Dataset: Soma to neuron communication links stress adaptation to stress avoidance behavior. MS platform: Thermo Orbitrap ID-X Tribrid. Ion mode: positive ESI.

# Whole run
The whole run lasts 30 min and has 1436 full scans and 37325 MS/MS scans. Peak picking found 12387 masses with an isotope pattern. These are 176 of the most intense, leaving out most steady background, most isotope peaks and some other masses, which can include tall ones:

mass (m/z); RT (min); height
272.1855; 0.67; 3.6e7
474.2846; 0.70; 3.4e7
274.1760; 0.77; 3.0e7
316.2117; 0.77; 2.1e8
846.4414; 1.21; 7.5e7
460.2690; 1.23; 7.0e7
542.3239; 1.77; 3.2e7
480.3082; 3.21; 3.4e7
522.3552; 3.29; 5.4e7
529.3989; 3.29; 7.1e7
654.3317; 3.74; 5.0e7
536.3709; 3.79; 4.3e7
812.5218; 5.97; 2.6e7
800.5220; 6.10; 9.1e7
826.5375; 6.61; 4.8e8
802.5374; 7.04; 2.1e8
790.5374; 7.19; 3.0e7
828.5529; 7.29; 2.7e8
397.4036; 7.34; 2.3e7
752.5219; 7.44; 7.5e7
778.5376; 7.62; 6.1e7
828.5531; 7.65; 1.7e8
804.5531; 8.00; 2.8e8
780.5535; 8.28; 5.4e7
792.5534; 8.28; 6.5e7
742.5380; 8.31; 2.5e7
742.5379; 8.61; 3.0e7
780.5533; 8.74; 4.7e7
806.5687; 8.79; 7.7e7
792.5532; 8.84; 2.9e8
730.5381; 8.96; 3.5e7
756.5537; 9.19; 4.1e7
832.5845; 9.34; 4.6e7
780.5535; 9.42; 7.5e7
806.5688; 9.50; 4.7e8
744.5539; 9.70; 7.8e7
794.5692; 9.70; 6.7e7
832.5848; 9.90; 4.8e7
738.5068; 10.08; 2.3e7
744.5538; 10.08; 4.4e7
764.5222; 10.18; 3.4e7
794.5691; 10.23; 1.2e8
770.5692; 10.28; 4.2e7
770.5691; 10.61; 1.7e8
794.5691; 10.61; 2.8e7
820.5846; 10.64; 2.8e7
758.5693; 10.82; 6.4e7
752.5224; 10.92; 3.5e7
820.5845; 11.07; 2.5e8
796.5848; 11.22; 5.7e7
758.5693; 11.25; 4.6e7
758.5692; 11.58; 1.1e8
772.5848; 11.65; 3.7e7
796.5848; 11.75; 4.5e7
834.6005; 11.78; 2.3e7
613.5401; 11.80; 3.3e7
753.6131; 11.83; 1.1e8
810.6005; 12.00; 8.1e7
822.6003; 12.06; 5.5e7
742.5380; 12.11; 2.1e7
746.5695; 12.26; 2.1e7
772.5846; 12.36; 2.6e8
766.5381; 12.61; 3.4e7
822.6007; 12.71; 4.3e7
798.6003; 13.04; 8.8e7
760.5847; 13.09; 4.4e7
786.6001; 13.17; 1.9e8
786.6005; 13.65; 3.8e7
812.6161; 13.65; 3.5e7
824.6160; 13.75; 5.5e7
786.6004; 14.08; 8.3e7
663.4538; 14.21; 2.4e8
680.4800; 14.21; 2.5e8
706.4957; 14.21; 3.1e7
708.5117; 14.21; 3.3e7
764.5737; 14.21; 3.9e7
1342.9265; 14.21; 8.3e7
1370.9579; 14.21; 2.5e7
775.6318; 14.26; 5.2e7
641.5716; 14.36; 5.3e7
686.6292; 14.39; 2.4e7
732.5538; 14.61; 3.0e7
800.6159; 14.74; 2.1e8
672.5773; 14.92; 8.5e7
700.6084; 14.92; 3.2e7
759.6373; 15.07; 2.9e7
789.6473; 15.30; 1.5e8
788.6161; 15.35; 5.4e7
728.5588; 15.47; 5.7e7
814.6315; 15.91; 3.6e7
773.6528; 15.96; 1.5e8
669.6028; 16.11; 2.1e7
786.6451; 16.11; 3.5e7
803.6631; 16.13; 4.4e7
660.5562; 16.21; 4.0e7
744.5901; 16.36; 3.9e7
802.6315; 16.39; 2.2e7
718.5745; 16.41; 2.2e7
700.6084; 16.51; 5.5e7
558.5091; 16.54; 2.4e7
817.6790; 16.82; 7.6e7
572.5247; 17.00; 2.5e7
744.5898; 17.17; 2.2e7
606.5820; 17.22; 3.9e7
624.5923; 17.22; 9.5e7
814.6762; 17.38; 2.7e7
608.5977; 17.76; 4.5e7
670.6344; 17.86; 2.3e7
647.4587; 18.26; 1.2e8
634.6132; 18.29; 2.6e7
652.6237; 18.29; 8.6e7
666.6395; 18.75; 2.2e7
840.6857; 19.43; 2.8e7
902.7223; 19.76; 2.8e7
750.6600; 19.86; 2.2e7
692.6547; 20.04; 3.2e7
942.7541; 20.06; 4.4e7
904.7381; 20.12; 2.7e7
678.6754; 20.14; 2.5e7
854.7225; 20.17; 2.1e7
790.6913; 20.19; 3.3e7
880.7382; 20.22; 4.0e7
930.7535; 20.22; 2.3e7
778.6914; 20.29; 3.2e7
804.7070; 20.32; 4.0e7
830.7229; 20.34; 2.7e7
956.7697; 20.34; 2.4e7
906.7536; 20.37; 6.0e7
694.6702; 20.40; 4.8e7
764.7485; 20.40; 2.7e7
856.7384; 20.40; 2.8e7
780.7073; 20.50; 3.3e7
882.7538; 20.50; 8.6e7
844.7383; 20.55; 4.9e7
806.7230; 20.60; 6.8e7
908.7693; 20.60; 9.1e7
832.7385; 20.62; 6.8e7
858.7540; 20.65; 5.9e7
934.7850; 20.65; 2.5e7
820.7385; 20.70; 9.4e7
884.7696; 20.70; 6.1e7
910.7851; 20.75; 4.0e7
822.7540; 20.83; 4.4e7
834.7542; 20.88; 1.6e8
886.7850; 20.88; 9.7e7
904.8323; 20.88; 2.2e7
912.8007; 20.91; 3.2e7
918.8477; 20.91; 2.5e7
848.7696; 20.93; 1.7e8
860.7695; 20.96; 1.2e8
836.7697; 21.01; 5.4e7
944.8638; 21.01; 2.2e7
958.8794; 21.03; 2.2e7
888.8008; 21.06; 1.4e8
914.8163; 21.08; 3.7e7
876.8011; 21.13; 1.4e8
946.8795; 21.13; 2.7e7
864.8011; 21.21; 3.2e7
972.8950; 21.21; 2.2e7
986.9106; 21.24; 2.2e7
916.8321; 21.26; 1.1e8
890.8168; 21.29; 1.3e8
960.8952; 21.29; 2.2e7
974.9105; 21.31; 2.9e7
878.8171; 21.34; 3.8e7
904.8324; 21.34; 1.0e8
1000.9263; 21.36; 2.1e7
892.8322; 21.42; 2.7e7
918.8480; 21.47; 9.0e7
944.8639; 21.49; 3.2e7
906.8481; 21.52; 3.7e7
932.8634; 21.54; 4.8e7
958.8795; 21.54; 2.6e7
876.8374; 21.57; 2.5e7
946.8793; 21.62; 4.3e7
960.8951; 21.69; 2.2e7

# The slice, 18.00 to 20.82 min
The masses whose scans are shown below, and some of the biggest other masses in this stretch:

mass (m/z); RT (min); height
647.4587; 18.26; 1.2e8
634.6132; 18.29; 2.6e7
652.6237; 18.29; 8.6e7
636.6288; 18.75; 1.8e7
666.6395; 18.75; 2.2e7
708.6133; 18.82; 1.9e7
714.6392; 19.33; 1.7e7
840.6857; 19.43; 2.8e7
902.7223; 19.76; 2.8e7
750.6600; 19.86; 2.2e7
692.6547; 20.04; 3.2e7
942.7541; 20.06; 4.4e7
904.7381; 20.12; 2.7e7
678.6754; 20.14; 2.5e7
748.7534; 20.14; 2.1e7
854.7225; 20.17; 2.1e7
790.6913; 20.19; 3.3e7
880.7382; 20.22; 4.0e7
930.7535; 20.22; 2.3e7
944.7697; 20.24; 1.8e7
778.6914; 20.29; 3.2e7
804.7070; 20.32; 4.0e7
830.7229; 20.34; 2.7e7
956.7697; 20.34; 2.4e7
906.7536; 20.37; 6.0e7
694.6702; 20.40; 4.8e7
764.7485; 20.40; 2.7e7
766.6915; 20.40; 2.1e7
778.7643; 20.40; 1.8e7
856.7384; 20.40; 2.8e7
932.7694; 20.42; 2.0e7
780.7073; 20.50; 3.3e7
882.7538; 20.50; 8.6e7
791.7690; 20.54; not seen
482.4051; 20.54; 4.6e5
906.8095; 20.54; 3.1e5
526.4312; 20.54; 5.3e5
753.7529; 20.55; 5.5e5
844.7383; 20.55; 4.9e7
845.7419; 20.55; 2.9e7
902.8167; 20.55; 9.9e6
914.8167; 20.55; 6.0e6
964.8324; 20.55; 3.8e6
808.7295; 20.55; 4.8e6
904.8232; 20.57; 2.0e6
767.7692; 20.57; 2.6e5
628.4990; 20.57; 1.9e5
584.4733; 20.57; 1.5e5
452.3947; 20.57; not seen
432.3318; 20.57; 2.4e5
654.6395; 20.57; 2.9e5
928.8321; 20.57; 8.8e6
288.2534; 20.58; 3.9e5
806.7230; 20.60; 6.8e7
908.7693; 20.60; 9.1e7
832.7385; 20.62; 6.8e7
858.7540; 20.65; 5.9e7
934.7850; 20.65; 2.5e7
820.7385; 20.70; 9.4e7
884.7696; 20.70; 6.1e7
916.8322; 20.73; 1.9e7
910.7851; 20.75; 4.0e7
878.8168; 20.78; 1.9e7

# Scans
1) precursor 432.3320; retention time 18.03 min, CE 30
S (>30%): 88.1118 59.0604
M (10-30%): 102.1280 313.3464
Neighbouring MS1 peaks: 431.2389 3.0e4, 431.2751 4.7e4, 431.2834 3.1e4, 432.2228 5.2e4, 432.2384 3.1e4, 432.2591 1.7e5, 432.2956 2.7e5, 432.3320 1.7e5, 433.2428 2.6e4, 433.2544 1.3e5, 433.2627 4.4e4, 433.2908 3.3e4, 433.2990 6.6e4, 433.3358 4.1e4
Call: Best ion formula, uncertain: C23H46NO6+. The spectrum may be mixed.
Peaks: 313.3464 = C21H45O+; 102.1280 = C6H16N+; 88.1118 = C5H14N+

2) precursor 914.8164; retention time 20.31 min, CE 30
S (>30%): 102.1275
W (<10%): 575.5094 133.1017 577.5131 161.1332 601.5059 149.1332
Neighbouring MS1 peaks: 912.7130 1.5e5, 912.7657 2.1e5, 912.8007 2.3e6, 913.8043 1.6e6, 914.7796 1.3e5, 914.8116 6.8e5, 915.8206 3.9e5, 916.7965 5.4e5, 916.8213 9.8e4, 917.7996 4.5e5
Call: The ion is C58H108NO6+. Likely class: Glycerolipids.
Peaks: 133.1017 = C10H13+

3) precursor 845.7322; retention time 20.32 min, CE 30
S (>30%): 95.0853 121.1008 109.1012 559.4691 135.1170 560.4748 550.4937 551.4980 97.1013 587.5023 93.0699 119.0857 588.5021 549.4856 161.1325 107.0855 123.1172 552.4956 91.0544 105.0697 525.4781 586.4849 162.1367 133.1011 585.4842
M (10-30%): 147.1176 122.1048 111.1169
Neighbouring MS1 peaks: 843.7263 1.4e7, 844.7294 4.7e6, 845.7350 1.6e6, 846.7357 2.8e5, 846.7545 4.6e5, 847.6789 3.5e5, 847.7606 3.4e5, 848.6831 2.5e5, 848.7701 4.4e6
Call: Best ion formula, uncertain: C52H97N2O6+. Another ion of the same compound would help confirm this.
Peaks: 587.5023 = C38H67O4+; 585.4842 = C33H65N2O6+; 549.4856 = C35H65O4+; 525.4781 = C35H61N2O+; 161.1325 = C12H17+; 135.1170 = C10H15+; 133.1011 = C10H13+; 123.1172 = C9H15+; 121.1008 = C9H13+; 119.0857 = C9H11+; 111.1169 = C8H15+; 109.1012 = C8H13+; 107.0855 = C8H11+; 105.0697 = C8H9+; 97.1013 = C7H13+; 95.0853 = C7H11+; 93.0699 = C7H9+; 91.0544 = C7H7+

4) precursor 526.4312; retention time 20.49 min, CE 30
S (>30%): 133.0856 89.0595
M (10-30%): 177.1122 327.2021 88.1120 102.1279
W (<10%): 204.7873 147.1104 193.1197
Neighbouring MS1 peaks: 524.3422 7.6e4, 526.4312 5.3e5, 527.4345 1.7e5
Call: The ion is C27H60NO8+.

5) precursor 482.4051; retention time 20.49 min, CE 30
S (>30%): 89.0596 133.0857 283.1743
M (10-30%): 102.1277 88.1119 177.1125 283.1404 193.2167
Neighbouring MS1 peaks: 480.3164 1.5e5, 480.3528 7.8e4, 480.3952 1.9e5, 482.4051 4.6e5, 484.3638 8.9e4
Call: The ion is C25H56NO7+. Likely class: Organooxygen compounds.
Peaks: 283.1743 = C12H27O7+

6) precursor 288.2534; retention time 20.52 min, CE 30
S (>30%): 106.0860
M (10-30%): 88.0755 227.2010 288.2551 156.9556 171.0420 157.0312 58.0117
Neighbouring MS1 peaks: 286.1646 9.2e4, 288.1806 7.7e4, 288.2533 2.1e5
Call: Lauryl diethanolamide, CCCCCCCCCCCC(=O)N(CCO)CCO or a close isomer (C16H33NO3, [M+H]+). Likely class: Fatty Acyls.
Peaks: 288.2551 = C16H34NO3+ precursor; 227.2010 = C14H27O2+ loss of C2H7NO; 106.0860 = C4H12NO2+; 88.0755 = C4H10NO+
Candidates for C16H33NO3 [M+H]+, with the chance of each: Lauryl diethanolamide, CCCCCCCCCCCC(=O)N(CCO)CCO, p=15%; none of these, p=85%

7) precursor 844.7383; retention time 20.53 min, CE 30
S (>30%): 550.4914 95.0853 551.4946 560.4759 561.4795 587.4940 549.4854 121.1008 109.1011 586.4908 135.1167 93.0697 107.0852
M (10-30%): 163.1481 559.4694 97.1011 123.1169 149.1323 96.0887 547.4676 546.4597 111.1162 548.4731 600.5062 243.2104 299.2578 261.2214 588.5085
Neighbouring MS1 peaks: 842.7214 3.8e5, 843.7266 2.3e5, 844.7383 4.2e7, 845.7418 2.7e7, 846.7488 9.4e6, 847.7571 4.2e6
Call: triacylglycerol; TG 50:4; C53H94O6; [M+NH4]+.
Peaks: 588.5085 = C38H68O4+•; 559.4694 = C36H63O4+; 549.4854 = C35H65O4+; 299.2578 = C18H35O3+; 261.2214 = C18H29O+; 243.2104 = C18H27+; 163.1481 = C12H19+; 149.1323 = C11H17+; 135.1167 = C10H15+; 123.1169 = C9H15+; 121.1008 = C9H13+; 111.1162 = C8H15+; 109.1011 = C8H13+; 107.0852 = C8H11+; 97.1011 = C7H13+; 95.0853 = C7H11+; 93.0697 = C7H9+

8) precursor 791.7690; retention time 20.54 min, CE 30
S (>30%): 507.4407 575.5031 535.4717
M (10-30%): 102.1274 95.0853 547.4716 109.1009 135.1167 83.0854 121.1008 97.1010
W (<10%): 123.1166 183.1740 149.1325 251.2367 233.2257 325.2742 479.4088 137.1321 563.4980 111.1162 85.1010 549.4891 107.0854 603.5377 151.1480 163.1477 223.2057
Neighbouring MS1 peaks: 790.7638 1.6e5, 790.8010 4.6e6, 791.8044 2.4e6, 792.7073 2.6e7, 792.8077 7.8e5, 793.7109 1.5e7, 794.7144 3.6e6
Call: Small ions: 149.1325 C11H17+, 137.1321 C10H17+, 135.1167 C10H15+, 123.1166 C9H15+, 121.1008 C9H13+, 109.1009 C8H13+, 102.1274 C6H16N+, 97.1010 C7H13+, 95.0853 C7H11+, 83.0854 C6H11+.

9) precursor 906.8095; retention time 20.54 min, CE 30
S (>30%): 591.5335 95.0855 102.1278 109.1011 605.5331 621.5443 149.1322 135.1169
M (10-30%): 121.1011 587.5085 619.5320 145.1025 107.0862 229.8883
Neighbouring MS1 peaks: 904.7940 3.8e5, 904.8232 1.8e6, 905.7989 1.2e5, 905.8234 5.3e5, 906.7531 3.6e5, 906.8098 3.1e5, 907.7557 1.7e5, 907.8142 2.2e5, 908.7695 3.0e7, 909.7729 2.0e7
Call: Small ions: 149.1322 C11H17+, 135.1169 C10H15+, 121.1011 C9H13+, 109.1011 C8H13+, 102.1278 C6H16N+, 95.0855 C7H11+. The spectrum may be mixed.

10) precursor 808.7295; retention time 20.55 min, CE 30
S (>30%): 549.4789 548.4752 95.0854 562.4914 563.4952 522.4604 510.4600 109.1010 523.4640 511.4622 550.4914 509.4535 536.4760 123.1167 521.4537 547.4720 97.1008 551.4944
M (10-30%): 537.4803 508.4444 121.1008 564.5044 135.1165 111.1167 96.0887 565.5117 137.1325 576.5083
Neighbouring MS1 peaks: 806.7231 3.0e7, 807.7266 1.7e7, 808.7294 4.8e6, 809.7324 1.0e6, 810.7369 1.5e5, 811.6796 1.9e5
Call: Best ion formula, uncertain: C50H96NO6+. The selected precursor is its M+2 isotope peak.

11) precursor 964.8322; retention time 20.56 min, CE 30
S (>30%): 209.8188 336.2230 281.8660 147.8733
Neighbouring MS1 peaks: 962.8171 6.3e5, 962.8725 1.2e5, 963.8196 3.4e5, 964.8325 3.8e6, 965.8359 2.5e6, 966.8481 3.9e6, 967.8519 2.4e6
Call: Best ion formula, uncertain: C62H110NO6+. Much of the strong signal is not assigned to this ion.

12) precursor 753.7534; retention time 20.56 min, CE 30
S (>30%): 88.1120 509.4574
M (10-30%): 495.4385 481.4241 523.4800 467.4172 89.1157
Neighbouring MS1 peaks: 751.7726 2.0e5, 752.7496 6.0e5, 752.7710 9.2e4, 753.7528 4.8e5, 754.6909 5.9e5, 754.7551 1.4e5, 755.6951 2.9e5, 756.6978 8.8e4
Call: Best ion formula, uncertain: C48H98NO4+. The selected precursor is its M+1 isotope peak.

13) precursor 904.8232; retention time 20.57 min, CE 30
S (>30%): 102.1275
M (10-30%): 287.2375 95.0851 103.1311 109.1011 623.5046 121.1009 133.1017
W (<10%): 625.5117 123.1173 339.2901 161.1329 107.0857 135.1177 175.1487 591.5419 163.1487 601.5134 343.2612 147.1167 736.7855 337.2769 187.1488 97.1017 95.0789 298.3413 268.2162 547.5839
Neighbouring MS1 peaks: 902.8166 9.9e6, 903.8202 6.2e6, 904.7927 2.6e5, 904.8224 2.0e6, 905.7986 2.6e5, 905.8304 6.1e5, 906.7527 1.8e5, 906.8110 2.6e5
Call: Best ion formula, uncertain: C57H108NO6+. The selected precursor is its M+2 isotope peak.

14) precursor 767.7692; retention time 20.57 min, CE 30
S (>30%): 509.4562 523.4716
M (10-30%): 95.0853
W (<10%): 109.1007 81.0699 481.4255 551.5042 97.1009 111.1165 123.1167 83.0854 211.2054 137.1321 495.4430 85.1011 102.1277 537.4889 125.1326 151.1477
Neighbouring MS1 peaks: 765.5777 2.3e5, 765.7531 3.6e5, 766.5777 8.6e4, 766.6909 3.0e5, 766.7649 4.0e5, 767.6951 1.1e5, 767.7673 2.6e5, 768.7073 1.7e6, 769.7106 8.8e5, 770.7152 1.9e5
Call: Small ions: 137.1321 C10H17+, 123.1167 C9H15+, 111.1165 C8H15+, 109.1007 C8H13+, 97.1009 C7H13+, 95.0853 C7H11+, 85.1011 C6H13+, 83.0854 C6H11+, 81.0699 C6H9+.

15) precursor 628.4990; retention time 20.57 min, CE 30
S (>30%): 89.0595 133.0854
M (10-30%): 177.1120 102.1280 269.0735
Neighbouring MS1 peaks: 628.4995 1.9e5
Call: Best ion formula, uncertain: C32H70NO10+.
Peaks: 177.1120 = C8H17O4+; 133.0854 = C6H13O3+; 89.0595 = C4H9O2+

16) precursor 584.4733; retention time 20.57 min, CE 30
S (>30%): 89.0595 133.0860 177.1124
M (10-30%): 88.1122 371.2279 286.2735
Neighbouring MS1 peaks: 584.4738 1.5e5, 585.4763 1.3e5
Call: Small ions: 133.0860 C6H13O3+, 89.0595 C4H9O2+, 88.1122 C5H14N+. Often a marker: 133.0860 (polyethylene glycol unit), 89.0595 (polyethylene glycol unit); isomers are possible.

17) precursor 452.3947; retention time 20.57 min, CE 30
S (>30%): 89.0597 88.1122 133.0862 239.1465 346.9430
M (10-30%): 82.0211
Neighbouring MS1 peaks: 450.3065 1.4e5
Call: Best ion formula, uncertain: C24H54NO6+. Likely class: Organooxygen compounds.

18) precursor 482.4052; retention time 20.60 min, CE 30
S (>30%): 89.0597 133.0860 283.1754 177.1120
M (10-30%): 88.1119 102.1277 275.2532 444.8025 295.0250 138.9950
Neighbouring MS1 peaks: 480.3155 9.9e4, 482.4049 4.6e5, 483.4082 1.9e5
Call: The ion is C25H56NO7+. Likely class: Organooxygen compounds.
Peaks: 283.1754 = C12H27O7+

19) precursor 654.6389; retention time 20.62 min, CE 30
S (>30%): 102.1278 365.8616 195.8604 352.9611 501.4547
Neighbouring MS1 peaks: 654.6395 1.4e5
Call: Best ion formula, uncertain: C41H84NO4+. Much of the strong signal is not assigned to this ion.

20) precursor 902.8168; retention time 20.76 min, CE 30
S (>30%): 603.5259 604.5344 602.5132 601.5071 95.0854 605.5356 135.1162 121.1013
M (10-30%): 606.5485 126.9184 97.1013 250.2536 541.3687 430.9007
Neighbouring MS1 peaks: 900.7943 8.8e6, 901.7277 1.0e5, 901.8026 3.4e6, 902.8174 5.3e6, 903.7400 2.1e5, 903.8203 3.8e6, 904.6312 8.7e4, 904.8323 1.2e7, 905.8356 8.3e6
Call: The ion is C57H108NO6+.

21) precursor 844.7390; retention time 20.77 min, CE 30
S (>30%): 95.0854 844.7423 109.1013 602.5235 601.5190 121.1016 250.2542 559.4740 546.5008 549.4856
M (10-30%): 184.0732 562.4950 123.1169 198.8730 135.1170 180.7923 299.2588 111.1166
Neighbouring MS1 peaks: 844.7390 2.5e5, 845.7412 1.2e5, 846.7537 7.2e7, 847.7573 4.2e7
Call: Best ion formula, uncertain: C53H98NO6+.
Peaks: 844.7423 = C53H98NO6+ precursor; 601.5190 = C39H69O4+; 562.4950 = C36H66O4+•; 549.4856 = C35H65O4+; 546.5008 = C36H66O3+•; 135.1170 = C10H15+; 123.1169 = C9H15+; 121.1016 = C9H13+; 111.1166 = C8H15+; 109.1013 = C8H13+; 95.0854 = C7H11+

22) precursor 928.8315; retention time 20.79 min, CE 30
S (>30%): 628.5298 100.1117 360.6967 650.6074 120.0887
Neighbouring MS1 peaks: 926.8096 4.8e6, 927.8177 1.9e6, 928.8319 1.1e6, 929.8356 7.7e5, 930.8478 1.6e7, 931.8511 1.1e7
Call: Best ion formula, uncertain: C59H110NO6+. Likely class: Glycerolipids.
Peaks: 650.6074 = C41H80NO4+; 628.5298 = C40H70NO4+

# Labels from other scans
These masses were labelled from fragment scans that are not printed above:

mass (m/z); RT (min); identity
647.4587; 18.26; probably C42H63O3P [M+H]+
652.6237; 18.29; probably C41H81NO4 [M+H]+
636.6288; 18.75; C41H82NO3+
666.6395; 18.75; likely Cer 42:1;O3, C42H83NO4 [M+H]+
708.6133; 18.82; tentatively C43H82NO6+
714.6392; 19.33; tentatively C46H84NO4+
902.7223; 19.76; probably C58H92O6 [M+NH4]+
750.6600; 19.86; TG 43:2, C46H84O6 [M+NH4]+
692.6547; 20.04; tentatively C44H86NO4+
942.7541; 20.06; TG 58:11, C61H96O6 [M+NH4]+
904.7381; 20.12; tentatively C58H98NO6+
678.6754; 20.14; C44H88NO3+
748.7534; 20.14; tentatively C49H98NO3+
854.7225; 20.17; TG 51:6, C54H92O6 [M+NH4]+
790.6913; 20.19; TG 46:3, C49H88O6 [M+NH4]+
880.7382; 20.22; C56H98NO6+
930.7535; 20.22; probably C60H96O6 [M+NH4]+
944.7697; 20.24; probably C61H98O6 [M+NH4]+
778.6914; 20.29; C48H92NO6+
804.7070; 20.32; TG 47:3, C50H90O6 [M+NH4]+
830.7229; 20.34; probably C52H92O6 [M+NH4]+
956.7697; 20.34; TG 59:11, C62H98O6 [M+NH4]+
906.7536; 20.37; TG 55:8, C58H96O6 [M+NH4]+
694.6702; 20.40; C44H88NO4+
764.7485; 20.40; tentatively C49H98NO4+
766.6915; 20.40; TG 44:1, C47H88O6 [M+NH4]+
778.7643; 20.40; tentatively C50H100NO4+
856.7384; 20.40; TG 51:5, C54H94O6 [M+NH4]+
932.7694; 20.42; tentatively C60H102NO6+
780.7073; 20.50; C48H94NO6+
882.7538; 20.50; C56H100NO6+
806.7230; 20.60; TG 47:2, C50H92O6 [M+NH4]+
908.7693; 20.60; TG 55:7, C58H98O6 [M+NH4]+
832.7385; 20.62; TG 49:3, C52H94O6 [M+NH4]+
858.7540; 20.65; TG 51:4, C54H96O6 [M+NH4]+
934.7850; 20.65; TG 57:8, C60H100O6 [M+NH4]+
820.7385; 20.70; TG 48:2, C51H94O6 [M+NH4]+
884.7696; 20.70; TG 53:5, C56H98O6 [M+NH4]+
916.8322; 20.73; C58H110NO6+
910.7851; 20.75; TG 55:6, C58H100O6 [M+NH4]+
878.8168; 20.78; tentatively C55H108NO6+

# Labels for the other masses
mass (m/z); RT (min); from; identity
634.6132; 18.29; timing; probably [M+H-H2O]+ of the molecule that gives 652.6237 (C41H81NO4)
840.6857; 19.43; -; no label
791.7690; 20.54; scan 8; no label
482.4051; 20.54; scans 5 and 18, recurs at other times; C25H56NO7+ (perhaps background, or a peak's tail)
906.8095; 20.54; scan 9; no label
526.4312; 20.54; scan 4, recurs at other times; C27H60NO8+ (perhaps background, or a peak's tail)
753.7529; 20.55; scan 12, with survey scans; probably an isotope peak of 752.7490
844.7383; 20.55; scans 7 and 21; TG 50:4, C53H94O6 [M+NH4]+
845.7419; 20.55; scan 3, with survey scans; probably an isotope peak of 844.7383, and not the ion that its scan alone suggests
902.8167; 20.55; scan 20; probably C57H108NO6+
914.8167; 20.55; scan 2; C58H108NO6+
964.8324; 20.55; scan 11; tentatively C62H110NO6+ (the spectrum may be mixed)
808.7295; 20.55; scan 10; perhaps an isotope peak of C50H96NO6+
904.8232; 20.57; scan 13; perhaps an isotope peak of C57H108NO6+
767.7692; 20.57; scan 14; no label
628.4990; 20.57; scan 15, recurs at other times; tentatively C32H70NO10+ (perhaps background, or a peak's tail)
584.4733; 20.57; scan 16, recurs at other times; no label (perhaps background, or a peak's tail)
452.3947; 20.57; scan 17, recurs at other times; tentatively C24H54NO6+ (not in the survey scan, so doubtful) (perhaps background, or a peak's tail)
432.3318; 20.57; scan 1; tentatively C23H46NO6+ (the spectrum may be mixed)
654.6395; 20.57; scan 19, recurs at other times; tentatively C41H84NO4+ (the spectrum may be mixed) (perhaps background, or a peak's tail)
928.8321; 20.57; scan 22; tentatively C59H110NO6+
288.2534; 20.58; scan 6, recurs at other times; Lauryl diethanolamide or an isomer, C16H33NO3 [M+H]+, usually a lab contaminant (perhaps background, or a peak's tail)

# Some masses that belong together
- At 18.29 min, 2 masses probably come from one molecule, C41H81NO4: 652.6237 [M+H]+ and 634.6132 [M+H-H2O]+.